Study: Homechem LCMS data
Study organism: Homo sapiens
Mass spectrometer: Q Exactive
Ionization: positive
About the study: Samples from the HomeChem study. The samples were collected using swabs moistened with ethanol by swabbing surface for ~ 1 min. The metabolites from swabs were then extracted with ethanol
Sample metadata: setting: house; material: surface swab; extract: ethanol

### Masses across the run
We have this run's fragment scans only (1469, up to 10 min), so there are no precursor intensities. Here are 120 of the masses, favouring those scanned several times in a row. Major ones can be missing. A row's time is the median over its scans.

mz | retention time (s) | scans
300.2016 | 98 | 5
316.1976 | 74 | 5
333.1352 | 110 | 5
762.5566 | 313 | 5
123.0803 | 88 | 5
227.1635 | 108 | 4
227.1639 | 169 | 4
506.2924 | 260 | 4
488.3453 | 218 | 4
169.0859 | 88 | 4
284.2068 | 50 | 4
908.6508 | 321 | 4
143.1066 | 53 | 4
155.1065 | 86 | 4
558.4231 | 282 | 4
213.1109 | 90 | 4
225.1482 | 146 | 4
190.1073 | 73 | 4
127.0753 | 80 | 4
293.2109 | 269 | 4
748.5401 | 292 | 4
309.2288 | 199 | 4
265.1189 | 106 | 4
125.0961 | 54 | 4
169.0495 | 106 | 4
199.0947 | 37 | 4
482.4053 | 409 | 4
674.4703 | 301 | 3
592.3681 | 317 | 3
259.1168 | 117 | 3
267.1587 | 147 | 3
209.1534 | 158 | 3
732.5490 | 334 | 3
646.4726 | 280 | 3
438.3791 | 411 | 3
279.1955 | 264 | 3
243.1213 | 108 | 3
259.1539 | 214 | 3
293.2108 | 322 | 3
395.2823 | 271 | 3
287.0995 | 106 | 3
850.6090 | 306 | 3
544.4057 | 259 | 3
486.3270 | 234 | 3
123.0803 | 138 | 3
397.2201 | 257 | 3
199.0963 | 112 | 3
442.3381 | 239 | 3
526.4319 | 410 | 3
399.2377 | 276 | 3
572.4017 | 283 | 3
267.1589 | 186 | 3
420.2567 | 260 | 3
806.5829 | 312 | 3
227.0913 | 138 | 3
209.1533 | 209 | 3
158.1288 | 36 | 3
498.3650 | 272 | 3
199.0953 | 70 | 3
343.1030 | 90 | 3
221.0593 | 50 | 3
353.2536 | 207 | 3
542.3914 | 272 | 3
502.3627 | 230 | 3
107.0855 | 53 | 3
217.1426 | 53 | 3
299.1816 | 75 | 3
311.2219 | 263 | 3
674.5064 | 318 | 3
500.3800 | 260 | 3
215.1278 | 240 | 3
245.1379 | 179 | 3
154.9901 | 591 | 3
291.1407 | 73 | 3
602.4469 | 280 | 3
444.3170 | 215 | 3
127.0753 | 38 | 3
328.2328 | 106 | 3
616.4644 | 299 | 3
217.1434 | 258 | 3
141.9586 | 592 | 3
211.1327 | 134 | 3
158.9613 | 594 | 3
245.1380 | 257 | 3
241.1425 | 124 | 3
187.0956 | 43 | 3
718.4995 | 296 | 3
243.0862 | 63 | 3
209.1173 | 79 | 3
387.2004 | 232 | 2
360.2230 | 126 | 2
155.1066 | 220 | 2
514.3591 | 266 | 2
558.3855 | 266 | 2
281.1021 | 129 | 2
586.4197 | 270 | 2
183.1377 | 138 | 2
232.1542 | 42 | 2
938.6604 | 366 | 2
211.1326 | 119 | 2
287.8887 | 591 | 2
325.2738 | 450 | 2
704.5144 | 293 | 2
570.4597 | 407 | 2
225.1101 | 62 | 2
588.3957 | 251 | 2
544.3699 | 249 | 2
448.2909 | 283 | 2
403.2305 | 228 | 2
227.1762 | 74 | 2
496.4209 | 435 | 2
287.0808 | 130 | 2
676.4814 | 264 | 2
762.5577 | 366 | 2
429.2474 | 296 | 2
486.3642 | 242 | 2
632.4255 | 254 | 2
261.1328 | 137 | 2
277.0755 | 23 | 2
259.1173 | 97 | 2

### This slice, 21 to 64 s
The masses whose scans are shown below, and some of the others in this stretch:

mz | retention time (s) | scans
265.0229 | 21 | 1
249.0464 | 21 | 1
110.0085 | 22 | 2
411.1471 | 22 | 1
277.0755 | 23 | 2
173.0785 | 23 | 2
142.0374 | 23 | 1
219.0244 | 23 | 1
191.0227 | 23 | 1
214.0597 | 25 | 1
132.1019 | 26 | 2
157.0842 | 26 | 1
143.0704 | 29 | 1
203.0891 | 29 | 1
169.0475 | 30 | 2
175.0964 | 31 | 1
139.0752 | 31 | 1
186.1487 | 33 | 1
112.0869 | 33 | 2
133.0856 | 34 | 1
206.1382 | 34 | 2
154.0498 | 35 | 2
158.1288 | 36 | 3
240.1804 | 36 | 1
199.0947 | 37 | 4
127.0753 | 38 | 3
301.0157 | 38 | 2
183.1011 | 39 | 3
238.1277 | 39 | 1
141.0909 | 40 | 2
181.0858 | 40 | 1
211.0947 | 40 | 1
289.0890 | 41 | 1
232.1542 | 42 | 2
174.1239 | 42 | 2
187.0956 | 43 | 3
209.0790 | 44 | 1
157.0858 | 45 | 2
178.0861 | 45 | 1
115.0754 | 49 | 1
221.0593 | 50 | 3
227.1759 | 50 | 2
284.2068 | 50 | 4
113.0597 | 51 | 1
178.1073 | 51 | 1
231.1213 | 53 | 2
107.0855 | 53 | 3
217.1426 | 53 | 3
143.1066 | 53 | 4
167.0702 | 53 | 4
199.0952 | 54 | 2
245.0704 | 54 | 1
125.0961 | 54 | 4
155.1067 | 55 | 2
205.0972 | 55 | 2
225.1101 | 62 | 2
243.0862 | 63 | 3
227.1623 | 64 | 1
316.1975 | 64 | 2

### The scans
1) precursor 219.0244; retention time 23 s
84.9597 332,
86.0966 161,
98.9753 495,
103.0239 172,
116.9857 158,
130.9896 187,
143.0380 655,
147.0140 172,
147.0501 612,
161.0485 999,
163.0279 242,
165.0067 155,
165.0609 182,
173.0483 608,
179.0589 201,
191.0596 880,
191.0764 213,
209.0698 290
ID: Formula: undetermined. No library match.

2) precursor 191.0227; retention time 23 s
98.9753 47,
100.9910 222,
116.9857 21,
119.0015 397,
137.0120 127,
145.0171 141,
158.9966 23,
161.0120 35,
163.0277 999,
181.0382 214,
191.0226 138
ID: Likely calcium adduct ion: CaC5H11O5+.

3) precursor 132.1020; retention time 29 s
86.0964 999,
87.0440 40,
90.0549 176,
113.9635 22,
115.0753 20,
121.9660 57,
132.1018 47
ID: Ion C6H14NO2+, likely [M+H]+ of C6H13NO2; structure open. Class: Carboxylic acids and derivatives.
Assigned peaks:
132.1018 C6H14NO2+ (precursor)
90.0549 C3H8NO2+ loss of C3H6
87.0440 C4H7O2+ loss of C2H7N
86.0964 C5H12N+ loss of CH2O2
Chance of each structure for C6H13NO2 [M+H]+:
0.10 2-(propylamino)propanoic acid, CCCNC(C)C(=O)O
0.09 Leucine, CC(C)CC(N)C(=O)O
0.81 none of these

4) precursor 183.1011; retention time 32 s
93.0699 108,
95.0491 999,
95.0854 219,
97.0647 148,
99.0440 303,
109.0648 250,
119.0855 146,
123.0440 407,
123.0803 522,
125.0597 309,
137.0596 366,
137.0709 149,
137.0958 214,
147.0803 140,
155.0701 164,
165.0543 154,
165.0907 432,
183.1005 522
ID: Ion formula C10H15O3+; adduct and structure open.
Assigned peaks:
183.1005 C10H15O3+ (precursor)
165.0907 C10H13O2+ loss of H2O
155.0701 C8H11O3+ loss of C2H4
147.0803 C10H11O+ loss of 2 H2O
137.0958 C9H13O+ loss of CH2O2
137.0596 C8H9O2+ loss of C2H6O
125.0597 C7H9O2+ loss of C3H6O
123.0803 C8H11O+ loss of C2H4O2
123.0440 C7H7O2+ loss of C3H8O
119.0855 C9H11+ loss of CH2O2 + H2O
109.0648 C7H9O+ loss of C3H6O2
99.0440 C5H7O2+ loss of C5H8O
97.0647 C6H9O+ loss of C4H6O2
95.0854 C7H11+ loss of C3H4O3
95.0491 C6H7O+ loss of C4H8O2
93.0699 C7H9+ loss of C3H6O3

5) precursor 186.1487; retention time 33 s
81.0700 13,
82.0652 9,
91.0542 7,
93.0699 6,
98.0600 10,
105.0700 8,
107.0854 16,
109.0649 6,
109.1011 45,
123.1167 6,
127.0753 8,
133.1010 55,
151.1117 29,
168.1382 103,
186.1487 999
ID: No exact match. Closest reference: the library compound, NCC1(CC(=O)O)CC2CCC2C1 ([M+H]+ 184.1332), shifted by +2.0157 (+H2). Likely C10H19NO2, observed as [M+H]+. Most simply two more hydrogens (a reduced form), position undetermined. The formula is firmer than the structure.
Assigned peaks:
186.1487 C10H20NO2+ (precursor)
168.1382 C10H18NO+ loss of H2O
151.1117 C10H15O+ loss of H2O + NH3
133.1010 C10H13+ loss of 2 H2O + NH3
123.1167 C9H15+ loss of CH5NO2
109.1011 C8H13+ loss of C2H7NO2
109.0649 C7H9O+
107.0854 C8H11+
105.0700 C8H9+
93.0699 C7H9+
91.0542 C7H7+
82.0652 C5H8N+ loss of C5H12O2
81.0700 C6H9+ loss of C4H11NO2

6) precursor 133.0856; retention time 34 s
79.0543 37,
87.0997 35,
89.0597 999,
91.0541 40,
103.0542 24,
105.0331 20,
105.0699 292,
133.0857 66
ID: Ion formula C6H13O3+; adduct and structure open.
Assigned peaks:
133.0857 C6H13O3+ (precursor)
89.0597 C4H9O2+ loss of C2H4O

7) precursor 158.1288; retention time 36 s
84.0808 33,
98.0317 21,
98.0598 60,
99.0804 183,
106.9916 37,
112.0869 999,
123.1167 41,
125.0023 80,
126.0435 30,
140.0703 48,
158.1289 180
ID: Ion formula C7H16N3O+; adduct and structure open.
Assigned peaks:
158.1289 C7H16N3O+ (precursor)
112.0869 C5H10N3+ loss of C2H6O
99.0804 C6H11O+ loss of CH5N3
98.0598 C5H8NO+ loss of C2H8N2

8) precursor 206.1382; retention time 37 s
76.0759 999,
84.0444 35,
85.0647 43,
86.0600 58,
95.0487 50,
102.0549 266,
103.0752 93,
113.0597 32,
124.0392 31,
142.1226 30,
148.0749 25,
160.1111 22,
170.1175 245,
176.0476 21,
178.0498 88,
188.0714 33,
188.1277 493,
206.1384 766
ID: Neutral formula C9H19NO4 ([M+H]+); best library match Dexpanthenol, SMILES CC(C)(CO)C(O)C(=O)NCCCO. Regioisomers cannot be ruled out by MS2.
Assigned peaks:
206.1384 C9H20NO4+ (precursor)
188.1277 C9H18NO3+ loss of H2O
170.1175 C9H16NO2+ loss of 2 H2O
142.1226 C8H16NO+ loss of CH2O2 + H2O
113.0597 C6H9O2+
103.0752 C5H11O2+ from *C(O)C(C)(C)CO
102.0549 C4H8NO2+ from *C(=O)NCCCO
95.0487 C6H7O+
86.0600 C4H8NO+ loss of C5H12O3
85.0647 C5H9O+ loss of C4H11NO3
84.0444 C4H6NO+
76.0759 C3H10NO+ loss of C6H10O3

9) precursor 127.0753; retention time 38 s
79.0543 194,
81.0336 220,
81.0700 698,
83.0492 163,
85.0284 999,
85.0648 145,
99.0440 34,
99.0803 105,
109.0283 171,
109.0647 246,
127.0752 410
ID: Ion formula C7H11O2+; adduct and structure open.
Assigned peaks:
127.0752 C7H11O2+ (precursor)
109.0647 C7H9O+ loss of H2O
99.0803 C6H11O+ loss of CO
85.0648 C5H9O+ loss of C2H2O
85.0284 C4H5O2+ loss of C3H6
83.0492 C5H7O+ loss of C2H4O
81.0700 C6H9+ loss of CH2O2
81.0336 C5H5O+ loss of C2H6O
79.0543 C6H7+ loss of CH4O2

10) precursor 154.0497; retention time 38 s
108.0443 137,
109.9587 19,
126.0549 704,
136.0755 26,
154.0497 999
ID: Ion C7H8NO3+, likely [M+H]+ of C7H7NO3; structure open. Class: Pyridines and derivatives.
Assigned peaks:
154.0497 C7H8NO3+ (precursor)
126.0549 C6H8NO2+ loss of CO
108.0443 C6H6NO+ loss of CH2O2

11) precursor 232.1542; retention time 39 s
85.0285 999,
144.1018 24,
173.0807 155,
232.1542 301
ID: Ion formula C11H22NO4+; adduct and structure open.
Assigned peaks:
232.1542 C11H22NO4+ (precursor)
173.0807 C8H13O4+ loss of C3H9N
85.0285 C4H5O2+ loss of C7H17NO2

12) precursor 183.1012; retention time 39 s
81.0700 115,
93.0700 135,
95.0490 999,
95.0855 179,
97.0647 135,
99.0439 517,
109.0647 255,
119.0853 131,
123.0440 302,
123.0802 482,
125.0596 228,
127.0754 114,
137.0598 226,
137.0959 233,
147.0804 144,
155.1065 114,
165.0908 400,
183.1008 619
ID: Ion formula C10H15O3+; adduct and structure open.
Assigned peaks:
183.1008 C10H15O3+ (precursor)
165.0908 C10H13O2+ loss of H2O
155.1065 C9H15O2+ loss of CO
147.0804 C10H11O+ loss of 2 H2O
137.0959 C9H13O+ loss of CH2O2
137.0598 C8H9O2+ loss of C2H6O
127.0754 C7H11O2+ loss of C3H4O
125.0596 C7H9O2+ loss of C3H6O
123.0802 C8H11O+ loss of C2H4O2
123.0440 C7H7O2+ loss of C3H8O
119.0853 C9H11+ loss of CH2O2 + H2O
109.0647 C7H9O+ loss of C3H6O2
99.0439 C5H7O2+ loss of C5H8O
97.0647 C6H9O+ loss of C4H6O2
95.0855 C7H11+ loss of C3H4O3
95.0490 C6H7O+ loss of C4H8O2
93.0700 C7H9+ loss of C3H6O3
81.0700 C6H9+ loss of C4H6O3

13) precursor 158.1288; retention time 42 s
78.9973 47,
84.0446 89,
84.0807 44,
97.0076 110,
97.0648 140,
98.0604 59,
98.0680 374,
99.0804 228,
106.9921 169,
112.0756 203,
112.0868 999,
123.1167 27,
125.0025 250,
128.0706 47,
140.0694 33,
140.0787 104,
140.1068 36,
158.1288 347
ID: Ion formula C7H16N3O+; adduct and structure open.
Assigned peaks:
158.1288 C7H16N3O+ (precursor)
112.0868 C5H10N3+ loss of C2H6O
112.0756 C6H10NO+ loss of CH6N2
99.0804 C6H11O+ loss of CH5N3
98.0604 C5H8NO+ loss of C2H8N2
97.0648 C6H9O+ loss of CH7N3
84.0807 C5H10N+ loss of C2H6N2O
84.0446 C4H6NO+ loss of C3H10N2

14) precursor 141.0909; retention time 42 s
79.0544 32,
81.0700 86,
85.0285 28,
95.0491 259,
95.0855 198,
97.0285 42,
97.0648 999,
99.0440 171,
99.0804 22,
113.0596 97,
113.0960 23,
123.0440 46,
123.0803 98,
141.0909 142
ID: Ion formula C8H13O2+; adduct and structure open.
Assigned peaks:
141.0909 C8H13O2+ (precursor)
123.0803 C8H11O+ loss of H2O
113.0596 C6H9O2+ loss of C2H4
99.0440 C5H7O2+ loss of C3H6
97.0648 C6H9O+ loss of C2H4O
97.0285 C5H5O2+ loss of C3H8
95.0855 C7H11+ loss of CH2O2
95.0491 C6H7O+ loss of C2H6O
81.0700 C6H9+ loss of C2H4O2

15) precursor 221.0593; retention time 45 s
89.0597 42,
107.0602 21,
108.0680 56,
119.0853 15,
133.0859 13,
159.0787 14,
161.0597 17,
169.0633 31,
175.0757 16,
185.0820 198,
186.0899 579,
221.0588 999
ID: Ion C10H10ClN4+, likely [M+H]+ of C10H9ClN4; structure open.
Assigned peaks:
221.0588 C10H10ClN4+ (precursor)
186.0899 C10H10N4+•
185.0820 C10H9N4+ loss of HCl
Chance of each structure for C10H9ClN4 [M+H]+:
0.29 4-N-(6-chloropyridazin-3-yl)benzene-1,4-diamine, Nc1ccc(Nc2ccc(Cl)nn2)cc1
0.04 4-N-(5-chloropyrimidin-2-yl)benzene-1,4-diamine, Nc1ccc(Nc2ncc(Cl)cn2)cc1
0.03 Nc1ccc(Nc2nccc(Cl)n2)cc1 (in silico)
0.64 none of these

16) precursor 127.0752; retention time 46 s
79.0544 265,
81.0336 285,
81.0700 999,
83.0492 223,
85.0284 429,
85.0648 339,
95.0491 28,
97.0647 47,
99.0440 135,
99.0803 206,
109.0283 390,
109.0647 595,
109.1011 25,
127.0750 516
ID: Ion formula C7H11O2+; adduct and structure open.
Assigned peaks:
127.0750 C7H11O2+ (precursor)
109.0647 C7H9O+ loss of H2O
99.0803 C6H11O+ loss of CO
99.0440 C5H7O2+ loss of C2H4
97.0647 C6H9O+ loss of CH2O
85.0648 C5H9O+ loss of C2H2O
85.0284 C4H5O2+ loss of C3H6
83.0492 C5H7O+ loss of C2H4O
81.0700 C6H9+ loss of CH2O2
81.0336 C5H5O+ loss of C2H6O
79.0544 C6H7+ loss of CH4O2

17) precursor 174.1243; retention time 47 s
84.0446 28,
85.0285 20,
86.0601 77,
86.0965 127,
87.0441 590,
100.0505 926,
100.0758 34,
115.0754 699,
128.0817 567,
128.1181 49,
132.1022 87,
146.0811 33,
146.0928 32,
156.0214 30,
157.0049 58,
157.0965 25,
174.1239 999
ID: Ion C7H16N3O2+, likely [M+H]+ of C7H15N3O2; structure open.
Assigned peaks:
174.1239 C7H16N3O2+ (precursor)
132.1022 C6H14NO2+ loss of CH2N2
128.1181 C6H14N3+ loss of CH2O2
128.0817 C5H10N3O+ loss of C2H6O
115.0754 C6H11O2+ loss of CH5N3
100.0505 C3H6N3O+ loss of C4H10O
87.0441 C4H7O2+ loss of C3H9N3
86.0965 C5H12N+ loss of C2H4N2O2
86.0601 C4H8NO+ loss of C3H8N2O
Chance of each structure for C7H15N3O2 [M+H]+:
0.17 ethyl 4-(diaminomethylideneamino)butanoate, CCOC(=O)CCCNC(=N)N (in silico)
0.83 none of these

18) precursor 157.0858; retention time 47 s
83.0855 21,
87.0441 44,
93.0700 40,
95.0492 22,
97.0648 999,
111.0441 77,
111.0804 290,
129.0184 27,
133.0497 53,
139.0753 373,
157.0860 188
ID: Ion formula C8H13O3+; adduct and structure open.
Assigned peaks:
157.0860 C8H13O3+ (precursor)
139.0753 C8H11O2+ loss of H2O
111.0804 C7H11O+ loss of CH2O2
111.0441 C6H7O2+ loss of C2H6O
97.0648 C6H9O+ loss of C2H4O2
93.0700 C7H9+ loss of CH2O2 + H2O
87.0441 C4H7O2+ loss of C4H6O

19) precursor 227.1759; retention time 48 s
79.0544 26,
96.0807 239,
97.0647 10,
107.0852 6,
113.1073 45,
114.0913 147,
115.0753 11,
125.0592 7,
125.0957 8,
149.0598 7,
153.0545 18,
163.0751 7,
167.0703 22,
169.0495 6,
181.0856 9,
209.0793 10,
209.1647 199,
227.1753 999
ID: Ion formula C12H23N2O2+; adduct and structure open.
Assigned peaks:
227.1753 C12H23N2O2+ (precursor)
209.1647 C12H21N2O+ loss of H2O
115.0753 C6H11O2+ loss of C6H12N2
114.0913 C6H12NO+ loss of C6H11NO
113.1073 C6H13N2+ loss of C6H10O2
97.0647 C6H9O+ loss of C6H14N2O
96.0807 C6H10N+ loss of C6H13NO2
79.0544 C6H7+ loss of C6H16N2O2

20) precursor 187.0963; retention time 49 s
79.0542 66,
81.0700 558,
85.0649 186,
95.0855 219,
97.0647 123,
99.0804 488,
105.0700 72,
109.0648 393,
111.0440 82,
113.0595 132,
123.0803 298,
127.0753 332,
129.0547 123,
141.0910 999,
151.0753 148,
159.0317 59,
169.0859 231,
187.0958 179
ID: Ion C9H15O4+, likely [M+H]+ of C9H14O4; structure open.
Assigned peaks:
187.0958 C9H15O4+ (precursor)
169.0859 C9H13O3+ loss of H2O
151.0753 C9H11O2+ loss of 2 H2O
141.0910 C8H13O2+ loss of CH2O2
129.0547 C6H9O3+ loss of C3H6O
127.0753 C7H11O2+ loss of C2H4O2
123.0803 C8H11O+ loss of CH2O2 + H2O
113.0595 C6H9O2+ loss of C3H6O2
111.0440 C6H7O2+ loss of C3H8O2
109.0648 C7H9O+ loss of C2H6O3
105.0700 C8H9+
99.0804 C6H11O+ loss of C3H4O3
97.0647 C6H9O+ loss of C3H6O3
95.0855 C7H11+ loss of C2H4O4
85.0649 C5H9O+ loss of C4H6O3
81.0700 C6H9+ loss of C3H6O4
79.0542 C6H7+ loss of C3H8O4

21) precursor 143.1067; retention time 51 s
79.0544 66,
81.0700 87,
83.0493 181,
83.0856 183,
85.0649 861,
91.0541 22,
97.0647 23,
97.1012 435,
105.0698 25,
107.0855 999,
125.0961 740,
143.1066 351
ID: Ion C8H15O2+, likely [M+H]+ of C8H14O2; structure open.
Assigned peaks:
143.1066 C8H15O2+ (precursor)
125.0961 C8H13O+ loss of H2O
107.0855 C8H11+ loss of 2 H2O
97.1012 C7H13+ loss of CH2O2
85.0649 C5H9O+ loss of C3H6O
83.0856 C6H11+ loss of C2H4O2
83.0493 C5H7O+ loss of C3H8O
81.0700 C6H9+ loss of C2H6O2
79.0544 C6H7+

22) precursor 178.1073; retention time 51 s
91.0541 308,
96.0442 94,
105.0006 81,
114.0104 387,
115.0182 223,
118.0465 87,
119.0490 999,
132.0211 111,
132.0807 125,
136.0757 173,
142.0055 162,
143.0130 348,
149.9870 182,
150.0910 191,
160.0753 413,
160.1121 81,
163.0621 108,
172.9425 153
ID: Ion formula probably C7H16NO4+. This scan alone may not settle the call.

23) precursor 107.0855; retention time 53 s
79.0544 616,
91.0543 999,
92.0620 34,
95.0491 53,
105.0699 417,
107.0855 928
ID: Comes out with scan 21, and the two masses fit one molecule, C8H14O2, as [M+H]+ there and [M+H-2H2O]+ here. So this ion is probably C8H11+.
Assigned peaks:
107.0855 C8H11+ (precursor)
91.0543 C7H7+ loss of CH4
79.0544 C6H7+ loss of C2H4

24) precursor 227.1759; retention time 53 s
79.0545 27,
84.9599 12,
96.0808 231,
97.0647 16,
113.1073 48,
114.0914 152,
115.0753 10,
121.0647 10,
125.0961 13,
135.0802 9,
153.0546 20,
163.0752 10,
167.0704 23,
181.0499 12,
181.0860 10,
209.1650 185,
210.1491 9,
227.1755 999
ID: Ion formula C12H23N2O2+; adduct and structure open.
Assigned peaks:
227.1755 C12H23N2O2+ (precursor)
209.1650 C12H21N2O+ loss of H2O
125.0961 C8H13O+ loss of C4H10N2O
121.0647 C8H9O+
115.0753 C6H11O2+ loss of C6H12N2
114.0914 C6H12NO+ loss of C6H11NO
113.1073 C6H13N2+ loss of C6H10O2
97.0647 C6H9O+ loss of C6H14N2O
96.0808 C6H10N+ loss of C6H13NO2
79.0545 C6H7+ loss of C6H16N2O2

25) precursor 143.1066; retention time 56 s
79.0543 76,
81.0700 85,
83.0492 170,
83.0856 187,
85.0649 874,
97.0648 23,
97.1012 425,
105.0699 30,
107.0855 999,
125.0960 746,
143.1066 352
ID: Ion C8H15O2+, likely [M+H]+ of C8H14O2; structure open.
Assigned peaks:
143.1066 C8H15O2+ (precursor)
125.0960 C8H13O+ loss of H2O
107.0855 C8H11+ loss of 2 H2O
97.1012 C7H13+ loss of CH2O2
85.0649 C5H9O+ loss of C3H6O
83.0856 C6H11+ loss of C2H4O2
83.0492 C5H7O+ loss of C3H8O
81.0700 C6H9+ loss of C2H6O2
79.0543 C6H7+

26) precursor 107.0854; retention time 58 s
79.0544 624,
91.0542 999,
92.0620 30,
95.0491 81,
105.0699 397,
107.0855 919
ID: Elutes with scan 21, and together they fit one molecule, C8H14O2, as [M+H]+ there and [M+H-2H2O]+ here. That would make the ion C8H11+.
Assigned peaks:
107.0855 C8H11+ (precursor)
91.0542 C7H7+ loss of CH4
79.0544 C6H7+ loss of C2H4

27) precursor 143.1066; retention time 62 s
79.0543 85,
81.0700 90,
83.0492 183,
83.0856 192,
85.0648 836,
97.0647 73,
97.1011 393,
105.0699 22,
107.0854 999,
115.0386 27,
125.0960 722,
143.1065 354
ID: Ion C8H15O2+, likely [M+H]+ of C8H14O2; structure open.
Assigned peaks:
143.1065 C8H15O2+ (precursor)
125.0960 C8H13O+ loss of H2O
107.0854 C8H11+ loss of 2 H2O
97.1011 C7H13+ loss of CH2O2
97.0647 C6H9O+ loss of C2H6O
85.0648 C5H9O+ loss of C3H6O
83.0856 C6H11+ loss of C2H4O2
83.0492 C5H7O+ loss of C3H8O
81.0700 C6H9+ loss of C2H6O2
79.0543 C6H7+

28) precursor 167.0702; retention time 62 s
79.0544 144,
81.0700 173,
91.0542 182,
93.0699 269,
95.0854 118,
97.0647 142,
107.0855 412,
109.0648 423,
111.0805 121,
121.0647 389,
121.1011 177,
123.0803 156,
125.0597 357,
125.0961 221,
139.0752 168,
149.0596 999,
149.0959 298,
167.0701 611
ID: Ion formula C9H11O3+; adduct and structure open.
Assigned peaks:
167.0701 C9H11O3+ (precursor)
149.0596 C9H9O2+ loss of H2O
139.0752 C8H11O2+ loss of CO
125.0597 C7H9O2+ loss of C2H2O
123.0803 C8H11O+ loss of CO2
121.0647 C8H9O+ loss of CH2O2
111.0805 C7H11O+ loss of C2O2
109.0648 C7H9O+ loss of C2H2O2
97.0647 C6H9O+ loss of C3H2O2
95.0854 C7H11+ loss of C2O3
93.0699 C7H9+ loss of C2H2O3
91.0542 C7H7+ loss of C2H4O3
81.0700 C6H9+ loss of C3H2O3
79.0544 C6H7+ loss of C3H4O3

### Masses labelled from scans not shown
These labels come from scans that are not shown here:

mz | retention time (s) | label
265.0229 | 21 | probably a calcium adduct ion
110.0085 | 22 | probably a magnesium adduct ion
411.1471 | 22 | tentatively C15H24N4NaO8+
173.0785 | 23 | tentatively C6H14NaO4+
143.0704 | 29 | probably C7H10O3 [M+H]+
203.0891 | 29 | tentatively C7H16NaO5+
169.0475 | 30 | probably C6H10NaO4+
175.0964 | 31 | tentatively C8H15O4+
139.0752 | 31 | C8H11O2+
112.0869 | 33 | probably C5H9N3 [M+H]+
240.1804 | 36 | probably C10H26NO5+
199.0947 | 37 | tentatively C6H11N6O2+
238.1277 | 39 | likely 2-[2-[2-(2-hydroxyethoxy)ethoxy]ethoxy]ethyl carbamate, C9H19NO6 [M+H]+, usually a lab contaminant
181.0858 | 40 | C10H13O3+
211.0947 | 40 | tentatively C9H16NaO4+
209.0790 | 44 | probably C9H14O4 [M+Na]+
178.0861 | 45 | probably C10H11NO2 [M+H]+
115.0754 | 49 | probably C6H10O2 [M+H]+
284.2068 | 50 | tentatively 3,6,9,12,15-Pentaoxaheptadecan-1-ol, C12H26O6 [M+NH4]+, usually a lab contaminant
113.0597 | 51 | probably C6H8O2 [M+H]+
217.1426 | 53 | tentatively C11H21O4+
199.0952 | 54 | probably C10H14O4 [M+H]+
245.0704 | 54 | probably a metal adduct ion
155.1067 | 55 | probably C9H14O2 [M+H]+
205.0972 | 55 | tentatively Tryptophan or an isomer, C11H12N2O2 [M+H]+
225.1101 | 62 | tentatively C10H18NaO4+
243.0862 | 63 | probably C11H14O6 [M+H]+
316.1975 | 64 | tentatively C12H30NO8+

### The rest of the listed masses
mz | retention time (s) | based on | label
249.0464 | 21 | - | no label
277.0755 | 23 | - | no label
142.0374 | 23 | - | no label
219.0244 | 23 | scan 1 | no label
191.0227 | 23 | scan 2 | probably a calcium adduct ion
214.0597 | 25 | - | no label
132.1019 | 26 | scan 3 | probably C6H13NO2 [M+H]+
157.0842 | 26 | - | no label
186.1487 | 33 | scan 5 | probably C10H19NO2 [M+H]+
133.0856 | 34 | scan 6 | C6H13O3+
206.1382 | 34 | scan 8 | putatively Dexpanthenol, C9H19NO4 [M+H]+
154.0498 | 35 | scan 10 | probably C7H7NO3 [M+H]+
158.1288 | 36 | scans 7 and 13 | C7H16N3O+
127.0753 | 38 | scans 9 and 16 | C7H11O2+
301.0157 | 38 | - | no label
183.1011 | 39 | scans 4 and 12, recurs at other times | C10H15O3+ (perhaps background, or a peak's tail)
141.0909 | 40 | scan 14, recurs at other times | C8H13O2+ (perhaps background, or a peak's tail)
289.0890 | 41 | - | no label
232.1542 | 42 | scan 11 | C11H22NO4+
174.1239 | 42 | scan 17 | probably C7H15N3O2 [M+H]+
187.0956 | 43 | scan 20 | probably C9H14O4 [M+H]+
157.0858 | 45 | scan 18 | C8H13O3+
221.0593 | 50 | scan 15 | probably C10H9ClN4 [M+H]+
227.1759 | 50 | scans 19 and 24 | C12H23N2O2+
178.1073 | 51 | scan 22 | tentatively C7H16NO4+
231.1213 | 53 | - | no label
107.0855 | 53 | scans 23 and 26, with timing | probably [M+H-2H2O]+ of the molecule that gives 143.1066 (C8H14O2)
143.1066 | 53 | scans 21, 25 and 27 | probably C8H14O2 [M+H]+
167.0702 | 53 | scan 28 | C9H11O3+
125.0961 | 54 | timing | probably [M+H-H2O]+ of the molecule that gives 143.1066 (C8H14O2)
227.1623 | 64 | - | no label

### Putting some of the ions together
- At 53 s, 3 masses probably come from one molecule, C8H14O2: 143.1066 [M+H]+, 125.0961 [M+H-H2O]+ and 107.0855 [M+H-2H2O]+.